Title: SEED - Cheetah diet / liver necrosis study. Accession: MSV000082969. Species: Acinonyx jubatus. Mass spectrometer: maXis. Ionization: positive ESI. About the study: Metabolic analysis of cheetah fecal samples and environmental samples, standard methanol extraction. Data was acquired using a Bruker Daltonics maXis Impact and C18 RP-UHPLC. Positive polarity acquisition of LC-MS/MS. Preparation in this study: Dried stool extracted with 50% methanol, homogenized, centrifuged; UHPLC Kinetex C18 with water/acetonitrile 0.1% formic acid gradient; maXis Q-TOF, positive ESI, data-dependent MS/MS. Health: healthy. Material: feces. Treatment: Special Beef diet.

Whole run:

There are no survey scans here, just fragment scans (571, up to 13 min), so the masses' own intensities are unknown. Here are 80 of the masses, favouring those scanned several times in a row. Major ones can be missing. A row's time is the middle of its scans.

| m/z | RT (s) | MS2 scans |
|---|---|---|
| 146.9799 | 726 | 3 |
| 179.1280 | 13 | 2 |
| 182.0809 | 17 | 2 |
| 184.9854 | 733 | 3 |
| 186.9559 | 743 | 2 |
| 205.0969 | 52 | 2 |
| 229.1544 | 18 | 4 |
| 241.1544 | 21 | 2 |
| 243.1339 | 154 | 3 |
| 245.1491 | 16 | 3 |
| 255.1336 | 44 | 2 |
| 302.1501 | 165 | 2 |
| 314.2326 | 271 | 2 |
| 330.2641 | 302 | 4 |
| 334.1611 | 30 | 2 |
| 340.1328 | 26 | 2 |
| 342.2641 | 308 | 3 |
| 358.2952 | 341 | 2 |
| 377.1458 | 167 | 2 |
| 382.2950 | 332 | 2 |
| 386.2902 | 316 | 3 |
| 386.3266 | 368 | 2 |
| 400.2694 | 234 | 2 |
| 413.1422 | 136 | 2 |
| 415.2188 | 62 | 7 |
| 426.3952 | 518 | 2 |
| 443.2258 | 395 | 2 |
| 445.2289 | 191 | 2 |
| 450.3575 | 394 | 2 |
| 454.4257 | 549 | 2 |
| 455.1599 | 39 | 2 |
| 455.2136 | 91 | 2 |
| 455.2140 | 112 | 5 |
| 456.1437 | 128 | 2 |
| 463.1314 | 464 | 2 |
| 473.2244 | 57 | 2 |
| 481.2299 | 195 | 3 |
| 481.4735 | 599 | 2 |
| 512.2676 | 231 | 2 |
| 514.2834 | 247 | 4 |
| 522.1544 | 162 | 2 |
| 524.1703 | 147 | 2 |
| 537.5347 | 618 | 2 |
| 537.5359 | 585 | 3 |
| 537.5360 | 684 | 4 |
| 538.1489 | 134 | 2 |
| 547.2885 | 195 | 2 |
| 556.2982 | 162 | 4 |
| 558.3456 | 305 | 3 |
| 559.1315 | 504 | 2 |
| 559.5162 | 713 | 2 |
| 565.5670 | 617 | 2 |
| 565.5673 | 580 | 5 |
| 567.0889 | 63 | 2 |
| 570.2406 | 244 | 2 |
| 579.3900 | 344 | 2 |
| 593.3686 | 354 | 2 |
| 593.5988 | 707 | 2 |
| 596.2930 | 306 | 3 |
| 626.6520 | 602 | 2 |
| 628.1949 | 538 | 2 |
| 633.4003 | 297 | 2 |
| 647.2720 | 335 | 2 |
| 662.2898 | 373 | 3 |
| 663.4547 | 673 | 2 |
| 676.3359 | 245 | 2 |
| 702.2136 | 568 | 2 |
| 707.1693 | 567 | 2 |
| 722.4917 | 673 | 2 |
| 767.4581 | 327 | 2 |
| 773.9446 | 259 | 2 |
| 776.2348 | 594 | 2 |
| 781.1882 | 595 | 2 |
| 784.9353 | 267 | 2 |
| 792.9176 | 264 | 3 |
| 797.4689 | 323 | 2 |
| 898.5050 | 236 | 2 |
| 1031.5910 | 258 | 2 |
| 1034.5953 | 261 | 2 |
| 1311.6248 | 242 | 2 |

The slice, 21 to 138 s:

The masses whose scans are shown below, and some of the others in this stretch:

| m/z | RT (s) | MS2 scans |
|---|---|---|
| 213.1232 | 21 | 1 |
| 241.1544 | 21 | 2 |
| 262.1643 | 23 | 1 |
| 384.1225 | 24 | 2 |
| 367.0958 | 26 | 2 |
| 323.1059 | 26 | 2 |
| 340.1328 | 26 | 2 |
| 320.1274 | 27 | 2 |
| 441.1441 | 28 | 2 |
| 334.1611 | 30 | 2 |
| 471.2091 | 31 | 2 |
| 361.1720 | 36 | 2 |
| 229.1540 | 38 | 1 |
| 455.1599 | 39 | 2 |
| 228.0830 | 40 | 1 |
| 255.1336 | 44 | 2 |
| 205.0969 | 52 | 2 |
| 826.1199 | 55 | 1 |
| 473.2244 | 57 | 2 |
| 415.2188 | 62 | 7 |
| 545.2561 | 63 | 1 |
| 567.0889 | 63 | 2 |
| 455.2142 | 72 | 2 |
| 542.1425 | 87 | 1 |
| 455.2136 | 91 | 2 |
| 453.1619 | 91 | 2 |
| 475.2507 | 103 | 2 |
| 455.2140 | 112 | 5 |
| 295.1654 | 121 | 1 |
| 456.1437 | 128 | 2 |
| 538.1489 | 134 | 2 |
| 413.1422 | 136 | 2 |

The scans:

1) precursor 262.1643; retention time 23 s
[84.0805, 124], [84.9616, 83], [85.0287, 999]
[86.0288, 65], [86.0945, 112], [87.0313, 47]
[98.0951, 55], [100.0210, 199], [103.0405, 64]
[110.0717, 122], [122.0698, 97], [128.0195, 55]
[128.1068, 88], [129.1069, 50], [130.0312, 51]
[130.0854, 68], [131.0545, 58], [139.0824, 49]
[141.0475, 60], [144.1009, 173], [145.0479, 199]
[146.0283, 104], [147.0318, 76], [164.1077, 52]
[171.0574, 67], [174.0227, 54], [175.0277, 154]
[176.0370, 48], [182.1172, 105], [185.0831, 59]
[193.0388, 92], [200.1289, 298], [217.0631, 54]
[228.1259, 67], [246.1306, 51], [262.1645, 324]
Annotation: Fragments are those of a acylcarnitine. Mass fits CAR 5:0;O, C12H23NO5, as [M+H]+.
Peaks: 84.0805 C5H10N+; 85.0287 C4H5O2+; 128.1068 C7H14NO+; 130.0854 C6H12NO2+; 144.1009 C7H14NO2+; 164.1077 C10H14NO+; 182.1172 C10H16NO2+; 262.1645 C12H24NO5+ (precursor)

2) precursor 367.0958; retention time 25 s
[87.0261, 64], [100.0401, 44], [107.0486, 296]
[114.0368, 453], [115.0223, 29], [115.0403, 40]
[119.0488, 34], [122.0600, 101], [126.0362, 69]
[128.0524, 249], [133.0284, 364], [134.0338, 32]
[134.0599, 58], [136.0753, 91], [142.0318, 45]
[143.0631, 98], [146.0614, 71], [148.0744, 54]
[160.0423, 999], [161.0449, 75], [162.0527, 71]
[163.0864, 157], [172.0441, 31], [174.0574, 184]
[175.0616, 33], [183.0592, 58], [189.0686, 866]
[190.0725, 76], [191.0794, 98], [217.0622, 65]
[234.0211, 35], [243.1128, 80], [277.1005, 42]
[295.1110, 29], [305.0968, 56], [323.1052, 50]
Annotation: C16H19N2O6S+; most likely C16H18N2O6S as [M+H]+. No structure assigned. Estimated probability 0.96.
Peaks: 87.0261 C4H7S+; 100.0401 C4H6NO2+; 107.0486 C7H7O+; 114.0368 C5H8NS+; 122.0600 C7H8NO+; 126.0362 C6H8NS+; 128.0524 C6H10NS+; 133.0284 C8H5O2+; 134.0599 C8H8NO+; 136.0753 C8H10NO+; 142.0318 C6H8NOS+; 143.0631 C6H11N2S+; 160.0423 C6H10NO2S+; 163.0864 C9H11N2O+; 174.0574 C7H12NO2S+; 183.0592 C8H11N2OS+; 189.0686 C7H13N2O2S+; 243.1128 C14H15N2O2+; 277.1005 C14H17N2O2S+; 323.1052 C15H19N2O4S+

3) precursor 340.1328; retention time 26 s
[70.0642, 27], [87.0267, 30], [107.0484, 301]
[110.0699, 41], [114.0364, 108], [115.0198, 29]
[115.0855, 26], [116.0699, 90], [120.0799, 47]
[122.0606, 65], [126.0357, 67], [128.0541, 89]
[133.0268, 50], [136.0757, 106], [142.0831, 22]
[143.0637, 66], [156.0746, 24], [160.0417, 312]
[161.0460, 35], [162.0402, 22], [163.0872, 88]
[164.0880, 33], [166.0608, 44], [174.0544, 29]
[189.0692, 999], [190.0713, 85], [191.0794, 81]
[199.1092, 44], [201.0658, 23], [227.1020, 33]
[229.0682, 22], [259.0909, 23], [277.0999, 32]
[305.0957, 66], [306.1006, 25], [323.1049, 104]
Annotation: Tentatively CC1(C)SC(CNC(=O)C(N)c2ccc(O)cc2)NC1C(=O)O (C15H21N3O4S, [M+H]+). Estimated probability 0.61. Likely class: Carboxylic acids and derivatives.
Possible structures for C15H21N3O4S [M+H]+ (probability): 61% CC1(C)SC(CNC(=O)C(N)c2ccc(O)cc2)NC1C(=O)O; 39% other
Peaks: 107.0484 C7H7O+; 114.0364 C5H8NS+; 116.0699 C5H10NO2+; 120.0799 C8H10N+; 122.0606 C7H8NO+; 136.0757 C8H10NO+; 143.0637 C6H11N2S+; 160.0417 C6H10NO2S+; 163.0872 C9H11N2O+; 166.0608 C7H8N3O2+; 189.0692 C7H13N2O2S+; 305.0957 C15H17N2O3S+; 323.1049 C15H19N2O4S+

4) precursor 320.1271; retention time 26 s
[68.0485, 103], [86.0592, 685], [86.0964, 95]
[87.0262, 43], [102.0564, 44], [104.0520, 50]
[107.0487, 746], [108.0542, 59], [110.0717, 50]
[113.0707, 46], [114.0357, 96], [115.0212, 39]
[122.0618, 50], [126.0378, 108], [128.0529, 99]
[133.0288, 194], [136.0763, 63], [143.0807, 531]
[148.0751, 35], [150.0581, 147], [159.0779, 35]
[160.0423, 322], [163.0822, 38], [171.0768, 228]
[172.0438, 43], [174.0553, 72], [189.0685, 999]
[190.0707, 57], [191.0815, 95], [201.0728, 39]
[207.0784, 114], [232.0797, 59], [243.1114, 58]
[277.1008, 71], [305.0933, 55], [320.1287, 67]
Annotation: C12H22N3O5S+; most likely C12H21N3O5S as [M+H]+. No structure assigned. Estimated probability 0.98. Likely class: Carboxylic acids and derivatives.
Possible structures for C12H21N3O5S [M+H]+ (probability): 19% CSCCC(NC(=O)CNC(=O)C1CC(O)CN1)C(=O)O (in silico); 81% other
Peaks: 68.0485 C4H6N+; 86.0592 C4H8NO+; 86.0964 C5H12N+; 87.0262 C4H7S+; 104.0520 C4H10NS+; 107.0487 C7H7O+; 110.0717 C5H8N3+; 113.0707 C5H9N2O+; 126.0378 C6H8NS+; 128.0529 C6H10NS+; 133.0288 C8H5O2+; 136.0763 C8H10NO+; 143.0807 C6H11N2O2+; 150.0581 C5H12NO2S+; 160.0423 C6H10NO2S+; 171.0768 C7H11N2O3+; 174.0553 C10H8NO2+; 189.0685 C7H13N2O2S+; 191.0815 C10H11N2O2+; 320.1287 C12H22N3O5S+ (precursor)

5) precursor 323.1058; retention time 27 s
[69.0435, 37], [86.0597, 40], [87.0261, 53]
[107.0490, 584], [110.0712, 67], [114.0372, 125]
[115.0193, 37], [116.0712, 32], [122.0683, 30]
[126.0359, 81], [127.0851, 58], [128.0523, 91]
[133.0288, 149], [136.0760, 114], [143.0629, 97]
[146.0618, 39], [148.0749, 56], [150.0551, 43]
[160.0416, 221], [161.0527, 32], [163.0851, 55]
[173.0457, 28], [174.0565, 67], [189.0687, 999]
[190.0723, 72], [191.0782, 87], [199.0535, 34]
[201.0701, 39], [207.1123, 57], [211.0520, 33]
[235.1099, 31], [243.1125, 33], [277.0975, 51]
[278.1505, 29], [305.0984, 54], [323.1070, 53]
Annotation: Elutes with scan 3, and together they fit one molecule, C15H21N3O4S, as [M+H]+ there and [M+H-NH3]+ here. So this ion is probably C15H19N2O4S+.
Peaks: 86.0597 C4H8NO+; 87.0261 C4H7S+; 107.0490 C7H7O+; 114.0372 C5H8NS+; 128.0523 C6H10NS+; 133.0288 C8H5O2+; 136.0760 C8H10NO+; 143.0629 C6H11N2S+; 148.0749 C9H10NO+; 150.0551 C8H8NO2+; 160.0416 C6H10NO2S+; 189.0687 C7H13N2O2S+; 207.1123 C11H15N2O2+; 323.1070 C15H19N2O4S+ (precursor)

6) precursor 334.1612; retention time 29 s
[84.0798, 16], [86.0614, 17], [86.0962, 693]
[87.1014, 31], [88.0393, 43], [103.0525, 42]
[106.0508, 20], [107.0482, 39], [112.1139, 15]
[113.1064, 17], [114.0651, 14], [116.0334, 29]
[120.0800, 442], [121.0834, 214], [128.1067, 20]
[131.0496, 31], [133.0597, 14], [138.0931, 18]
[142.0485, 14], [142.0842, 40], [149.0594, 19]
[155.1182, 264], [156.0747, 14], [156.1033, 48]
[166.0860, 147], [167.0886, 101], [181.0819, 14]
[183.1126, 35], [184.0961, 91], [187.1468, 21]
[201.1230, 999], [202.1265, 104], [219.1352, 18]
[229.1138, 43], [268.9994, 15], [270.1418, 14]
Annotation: C13H24N3O7+; most likely C13H23N3O7 as [M+H]+. No structure assigned. Estimated probability 0.95.
Possible structures for C13H23N3O7 [M+H]+ (probability): 7% Asp-Leu-Ser, CC(C)CC(NC(=O)C(N)CC(=O)O)C(=O)NC(CO)C(=O)O; 3% Asp-Ile-Ser, CCC(C)C(NC(=O)C(N)CC(=O)O)C(=O)NC(CO)C(=O)O; 90% other
Peaks: 86.0962 C5H12N+; 88.0393 C3H6NO2+; 120.0800 C8H10N+; 155.1182 C8H15N2O+; 166.0860 C9H12NO2+; 184.0961 C9H14NO3+; 201.1230 C9H17N2O3+

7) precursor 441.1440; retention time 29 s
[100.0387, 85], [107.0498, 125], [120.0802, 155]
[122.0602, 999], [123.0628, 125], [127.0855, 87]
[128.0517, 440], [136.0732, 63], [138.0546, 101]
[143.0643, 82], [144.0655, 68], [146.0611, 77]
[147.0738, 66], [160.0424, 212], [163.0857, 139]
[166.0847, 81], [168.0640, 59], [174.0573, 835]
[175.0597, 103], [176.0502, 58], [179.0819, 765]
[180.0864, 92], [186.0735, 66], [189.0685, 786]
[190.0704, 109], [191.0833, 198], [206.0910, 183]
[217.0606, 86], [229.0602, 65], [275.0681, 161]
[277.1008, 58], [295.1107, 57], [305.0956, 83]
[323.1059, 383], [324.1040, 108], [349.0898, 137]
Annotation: C18H25N4O7S+; most likely C18H24N4O7S as [M+H]+. No structure assigned. Estimated probability 0.90. Likely class: Carboxylic acids and derivatives.
Peaks: 100.0387 C4H6NO2+; 107.0498 C7H7O+; 120.0802 C8H10N+; 122.0602 C7H8NO+; 127.0855 C6H11N2O+; 128.0517 C6H10NS+; 138.0546 C7H8NO2+; 143.0643 C6H11N2S+; 144.0655 C6H10NO3+; 160.0424 C6H10NO2S+; 163.0857 C9H11N2O+; 174.0573 C7H12NO2S+; 179.0819 C9H11N2O2+; 189.0685 C7H13N2O2S+; 275.0681 C16H9N3O2+•; 277.1008 C14H17N2O2S+; 295.1107 C14H19N2O3S+; 305.0956 C15H17N2O3S+; 323.1059 C15H19N2O4S+; 324.1040 C17H16N4OS+•; 349.0898 C15H15N3O7+•

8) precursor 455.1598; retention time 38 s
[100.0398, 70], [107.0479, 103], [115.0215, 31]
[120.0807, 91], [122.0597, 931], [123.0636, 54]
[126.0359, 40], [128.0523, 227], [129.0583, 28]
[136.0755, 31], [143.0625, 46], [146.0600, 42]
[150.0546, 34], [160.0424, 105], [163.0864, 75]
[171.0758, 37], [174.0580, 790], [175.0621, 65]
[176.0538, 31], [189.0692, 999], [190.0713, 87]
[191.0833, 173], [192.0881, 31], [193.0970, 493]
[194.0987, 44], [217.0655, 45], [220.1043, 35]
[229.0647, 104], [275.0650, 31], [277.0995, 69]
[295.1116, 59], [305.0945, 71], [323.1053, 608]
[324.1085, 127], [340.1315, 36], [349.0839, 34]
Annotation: C19H27N4O7S+; most likely C19H26N4O7S as [M+H]+. No structure assigned. Estimated probability 0.82. Likely class: Carboxylic acids and derivatives.
Possible structures for C19H26N4O7S [M+H]+ (probability): 10% CC(N)C(=O)NC(C(=O)NC(C(=O)O)C1NC(C(=O)O)C(C)(C)S1)c1ccc(O)cc1 (in silico); 90% other
Peaks: 100.0398 C4H6NO2+; 107.0479 C5H5N3+•; 120.0807 C8H10N+; 122.0597 C7H8NO+; 128.0523 C6H10NS+; 146.0600 C9H8NO+; 160.0424 C6H10NO2S+; 163.0864 C9H11N2O+; 174.0580 C7H12NO2S+; 193.0970 C10H13N2O2+; 217.0655 C16H9O+; 277.0995 C14H17N2O2S+; 295.1116 C14H19N2O3S+; 305.0945 C15H17N2O3S+; 323.1053 C15H19N2O4S+

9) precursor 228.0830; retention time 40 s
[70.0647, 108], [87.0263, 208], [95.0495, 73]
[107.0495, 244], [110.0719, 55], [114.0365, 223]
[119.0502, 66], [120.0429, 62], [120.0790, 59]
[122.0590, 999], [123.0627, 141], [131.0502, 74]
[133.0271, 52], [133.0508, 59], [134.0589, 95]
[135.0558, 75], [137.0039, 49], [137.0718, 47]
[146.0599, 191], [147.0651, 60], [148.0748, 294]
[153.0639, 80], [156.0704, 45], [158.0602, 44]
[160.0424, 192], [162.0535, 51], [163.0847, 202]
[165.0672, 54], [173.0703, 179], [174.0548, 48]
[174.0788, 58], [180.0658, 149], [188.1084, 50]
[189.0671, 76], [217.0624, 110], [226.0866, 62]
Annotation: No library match. No confident formula. Fragments with one fitting formula: 70.0647 C4H8N+.

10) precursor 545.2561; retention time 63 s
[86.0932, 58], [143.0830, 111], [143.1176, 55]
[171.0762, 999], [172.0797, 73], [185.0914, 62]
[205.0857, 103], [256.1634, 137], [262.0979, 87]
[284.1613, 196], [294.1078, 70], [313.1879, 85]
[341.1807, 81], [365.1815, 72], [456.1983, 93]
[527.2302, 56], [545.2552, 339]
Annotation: C22H37N6O10+; most likely C22H36N6O10 as [M+H]+. No structure assigned. Estimated probability 0.92. Likely class: Polypeptides.
Peaks: 143.1176 C7H15N2O+; 171.0762 C7H11N2O3+; 185.0914 C8H13N2O3+; 205.0857 C12H13O3+; 256.1634 C10H20N6O2+•; 262.0979 C16H12N3O+; 284.1613 C15H24O5+•; 294.1078 C13H16N3O5+; 365.1815 C17H25N4O5+; 456.1983 C20H30N3O9+; 545.2552 C22H37N6O10+ (precursor)

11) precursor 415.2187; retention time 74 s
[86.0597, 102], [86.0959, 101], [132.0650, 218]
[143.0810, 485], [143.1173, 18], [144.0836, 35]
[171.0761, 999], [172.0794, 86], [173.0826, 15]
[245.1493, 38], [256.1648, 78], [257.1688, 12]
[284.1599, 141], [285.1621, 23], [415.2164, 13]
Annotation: C18H31N4O7+; most likely C18H30N4O7 as [M+H]+. No structure assigned. Estimated probability 1.00. Likely class: Carboxylic acids and derivatives.
Possible structures for C18H30N4O7 [M+H]+ (probability): 7% CC(C)CC(NC(=O)CNC(=O)C1CC(O)CN1)C(=O)N1CC(O)CC1C(=O)O (in silico); 3% CC(=O)NC(C)C(=O)NCC(=O)NC(CC(C)C)C(=O)N1CC(O)CC1C(=O)O (in silico); 90% other
Peaks: 86.0597 C4H8NO+; 86.0959 C5H12N+; 132.0650 C5H10NO3+; 143.0810 C6H11N2O2+; 171.0761 C7H11N2O3+; 256.1648 C12H22N3O3+; 284.1599 C13H22N3O4+; 415.2164 C18H31N4O7+ (precursor)

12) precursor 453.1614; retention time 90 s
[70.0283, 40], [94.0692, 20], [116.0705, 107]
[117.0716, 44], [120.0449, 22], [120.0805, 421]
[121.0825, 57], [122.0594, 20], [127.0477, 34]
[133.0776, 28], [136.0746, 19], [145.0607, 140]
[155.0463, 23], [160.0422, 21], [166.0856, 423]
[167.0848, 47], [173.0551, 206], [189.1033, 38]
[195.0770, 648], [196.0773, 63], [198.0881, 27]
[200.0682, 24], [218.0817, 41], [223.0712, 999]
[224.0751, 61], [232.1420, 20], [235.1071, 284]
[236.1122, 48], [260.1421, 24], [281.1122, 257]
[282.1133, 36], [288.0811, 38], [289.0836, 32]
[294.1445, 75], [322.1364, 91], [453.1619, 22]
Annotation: C19H25N4O9+; most likely C19H24N4O9 as [M+H]+. No structure assigned. Estimated probability 0.97.
Possible structures for C19H24N4O9 [M+H]+ (probability): 8% NC(CC(=O)O)C(=O)NCC(=O)NC(CC(=O)O)C(=O)NC(Cc1ccccc1)C(=O)O (in silico); 7% NCC(=O)NC(CC(=O)O)C(=O)NC(CC(=O)O)C(=O)NC(Cc1ccccc1)C(=O)O (in silico); 85% other
Peaks: 70.0283 C3H4NO+; 116.0705 C5H10NO2+; 120.0805 C8H10N+; 145.0607 C5H9N2O3+; 166.0856 C9H12NO2+; 167.0848 C13H11+; 173.0551 C6H9N2O4+; 195.0770 C9H11N2O3+; 218.0817 C12H12NO3+; 223.0712 C10H11N2O4+; 235.1071 C12H15N2O3+; 281.1122 C13H17N2O5+; 294.1445 C14H20N3O4+; 453.1619 C19H25N4O9+ (precursor)

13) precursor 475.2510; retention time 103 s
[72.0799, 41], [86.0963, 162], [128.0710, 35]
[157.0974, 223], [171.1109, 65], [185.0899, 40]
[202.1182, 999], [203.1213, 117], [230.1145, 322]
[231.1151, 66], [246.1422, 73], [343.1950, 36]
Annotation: Tentative composition C19H35N6O8+. Estimated probability 0.54.
Peaks: 72.0799 C4H10N+; 86.0963 C5H12N+; 157.0974 C7H13N2O2+; 202.1182 C8H16N3O3+

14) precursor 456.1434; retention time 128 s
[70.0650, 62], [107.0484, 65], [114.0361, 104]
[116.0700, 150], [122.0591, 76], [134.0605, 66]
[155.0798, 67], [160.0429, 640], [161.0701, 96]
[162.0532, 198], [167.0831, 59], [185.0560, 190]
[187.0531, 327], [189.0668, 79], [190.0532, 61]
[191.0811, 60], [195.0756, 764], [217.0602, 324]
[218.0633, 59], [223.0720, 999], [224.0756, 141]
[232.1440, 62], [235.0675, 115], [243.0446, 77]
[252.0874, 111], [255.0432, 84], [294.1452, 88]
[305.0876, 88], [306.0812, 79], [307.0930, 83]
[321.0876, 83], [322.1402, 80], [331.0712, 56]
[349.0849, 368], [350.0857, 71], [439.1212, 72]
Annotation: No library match. No confident formula. Fragments with one fitting formula: 116.0700 C5H10NO2+, 70.0650 C4H8N+.

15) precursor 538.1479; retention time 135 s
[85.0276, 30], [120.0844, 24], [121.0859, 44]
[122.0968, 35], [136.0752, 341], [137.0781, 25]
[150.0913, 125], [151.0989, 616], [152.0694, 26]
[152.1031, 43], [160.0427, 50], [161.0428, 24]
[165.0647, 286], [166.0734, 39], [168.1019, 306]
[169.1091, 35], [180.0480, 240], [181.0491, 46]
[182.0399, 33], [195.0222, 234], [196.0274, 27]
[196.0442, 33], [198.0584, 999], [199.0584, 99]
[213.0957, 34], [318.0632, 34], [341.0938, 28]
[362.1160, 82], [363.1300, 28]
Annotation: Tentative composition C23H28N3O10S+. Estimated probability 0.58.
Peaks: 121.0859 C5H13O3+; 136.0752 C8H10NO+; 150.0913 C9H12NO+; 151.0989 C9H13NO+•; 160.0427 C6H10NO2S+; 165.0647 C8H9N2O2+; 168.1019 C9H14NO2+; 180.0480 C9H10NOS+; 198.0584 C9H12NO2S+; 362.1160 C17H20N3O4S+

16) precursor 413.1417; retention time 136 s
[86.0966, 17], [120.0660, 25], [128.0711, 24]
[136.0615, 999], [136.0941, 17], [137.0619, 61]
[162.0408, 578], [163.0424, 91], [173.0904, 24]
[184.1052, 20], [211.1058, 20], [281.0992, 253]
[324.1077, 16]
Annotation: Neutral formula C15H20N6O8 ([M+H]+); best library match N6-Threonylcarbamoyladenosine, SMILES CC(O)C(NC(=O)Nc1ncnc2c1ncn2C1OC(CO)C(O)C1O)C(=O)O. Compound class: Nucleosides, nucleotides, and analogues > Purine nucleosides.
Peaks: 120.0660 C4H10NO3+; 136.0615 C5H6N5+ protonated adenine; 162.0408 C6H4N5O+; 281.0992 C10H13N6O4+

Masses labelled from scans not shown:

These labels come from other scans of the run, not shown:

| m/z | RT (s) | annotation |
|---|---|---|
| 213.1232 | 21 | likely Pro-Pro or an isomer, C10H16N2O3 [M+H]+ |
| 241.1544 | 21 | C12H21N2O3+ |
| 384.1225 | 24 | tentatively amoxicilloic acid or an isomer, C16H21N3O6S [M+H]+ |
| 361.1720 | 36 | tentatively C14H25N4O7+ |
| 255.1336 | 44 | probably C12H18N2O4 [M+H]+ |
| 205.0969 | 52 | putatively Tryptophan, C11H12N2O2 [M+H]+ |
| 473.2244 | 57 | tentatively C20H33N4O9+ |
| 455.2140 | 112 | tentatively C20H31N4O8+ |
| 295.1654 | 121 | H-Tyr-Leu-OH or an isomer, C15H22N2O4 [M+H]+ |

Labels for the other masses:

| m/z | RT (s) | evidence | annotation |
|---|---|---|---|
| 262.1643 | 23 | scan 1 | CAR 5:0;O, C12H23NO5 [M+H]+ |
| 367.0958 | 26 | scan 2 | probably C16H18N2O6S [M+H]+ |
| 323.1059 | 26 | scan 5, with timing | probably [M+H-NH3]+ of the molecule that gives 340.1328 (tentatively CC1(C)SC(CNC(=O)C(N)c2ccc(O)cc2)NC1C(=O)O) |
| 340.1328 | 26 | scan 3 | tentatively CC1(C)SC(CNC(=O)C(N)c2ccc(O)cc2)NC1C(=O)O, C15H21N3O4S [M+H]+ |
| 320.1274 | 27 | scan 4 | probably C12H21N3O5S [M+H]+ |
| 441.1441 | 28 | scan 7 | probably C18H24N4O7S [M+H]+ |
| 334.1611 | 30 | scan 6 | probably C13H23N3O7 [M+H]+ |
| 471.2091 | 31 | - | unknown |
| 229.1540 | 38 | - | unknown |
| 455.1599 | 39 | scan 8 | probably C19H26N4O7S [M+H]+ |
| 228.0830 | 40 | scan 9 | unknown |
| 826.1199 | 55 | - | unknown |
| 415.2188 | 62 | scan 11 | probably C18H30N4O7 [M+H]+ |
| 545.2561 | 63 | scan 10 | probably C22H36N6O10 [M+H]+ |
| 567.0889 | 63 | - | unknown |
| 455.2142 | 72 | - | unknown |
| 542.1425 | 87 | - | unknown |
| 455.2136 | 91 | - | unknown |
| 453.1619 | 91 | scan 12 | probably C19H24N4O9 [M+H]+ |
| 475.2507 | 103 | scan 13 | tentatively C19H35N6O8+ |
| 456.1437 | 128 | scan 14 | unknown |
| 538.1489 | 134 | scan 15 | tentatively C23H28N3O10S+ |
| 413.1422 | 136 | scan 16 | putatively N6-Threonylcarbamoyladenosine, C15H20N6O8 [M+H]+ |

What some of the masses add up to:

- At 26 s, 2 masses probably come from one molecule, tentatively CC1(C)SC(CNC(=O)C(N)c2ccc(O)cc2)NC1C(=O)O (C15H21N3O4S): 340.1328 [M+H]+ and 323.1059 [M+H-NH3]+.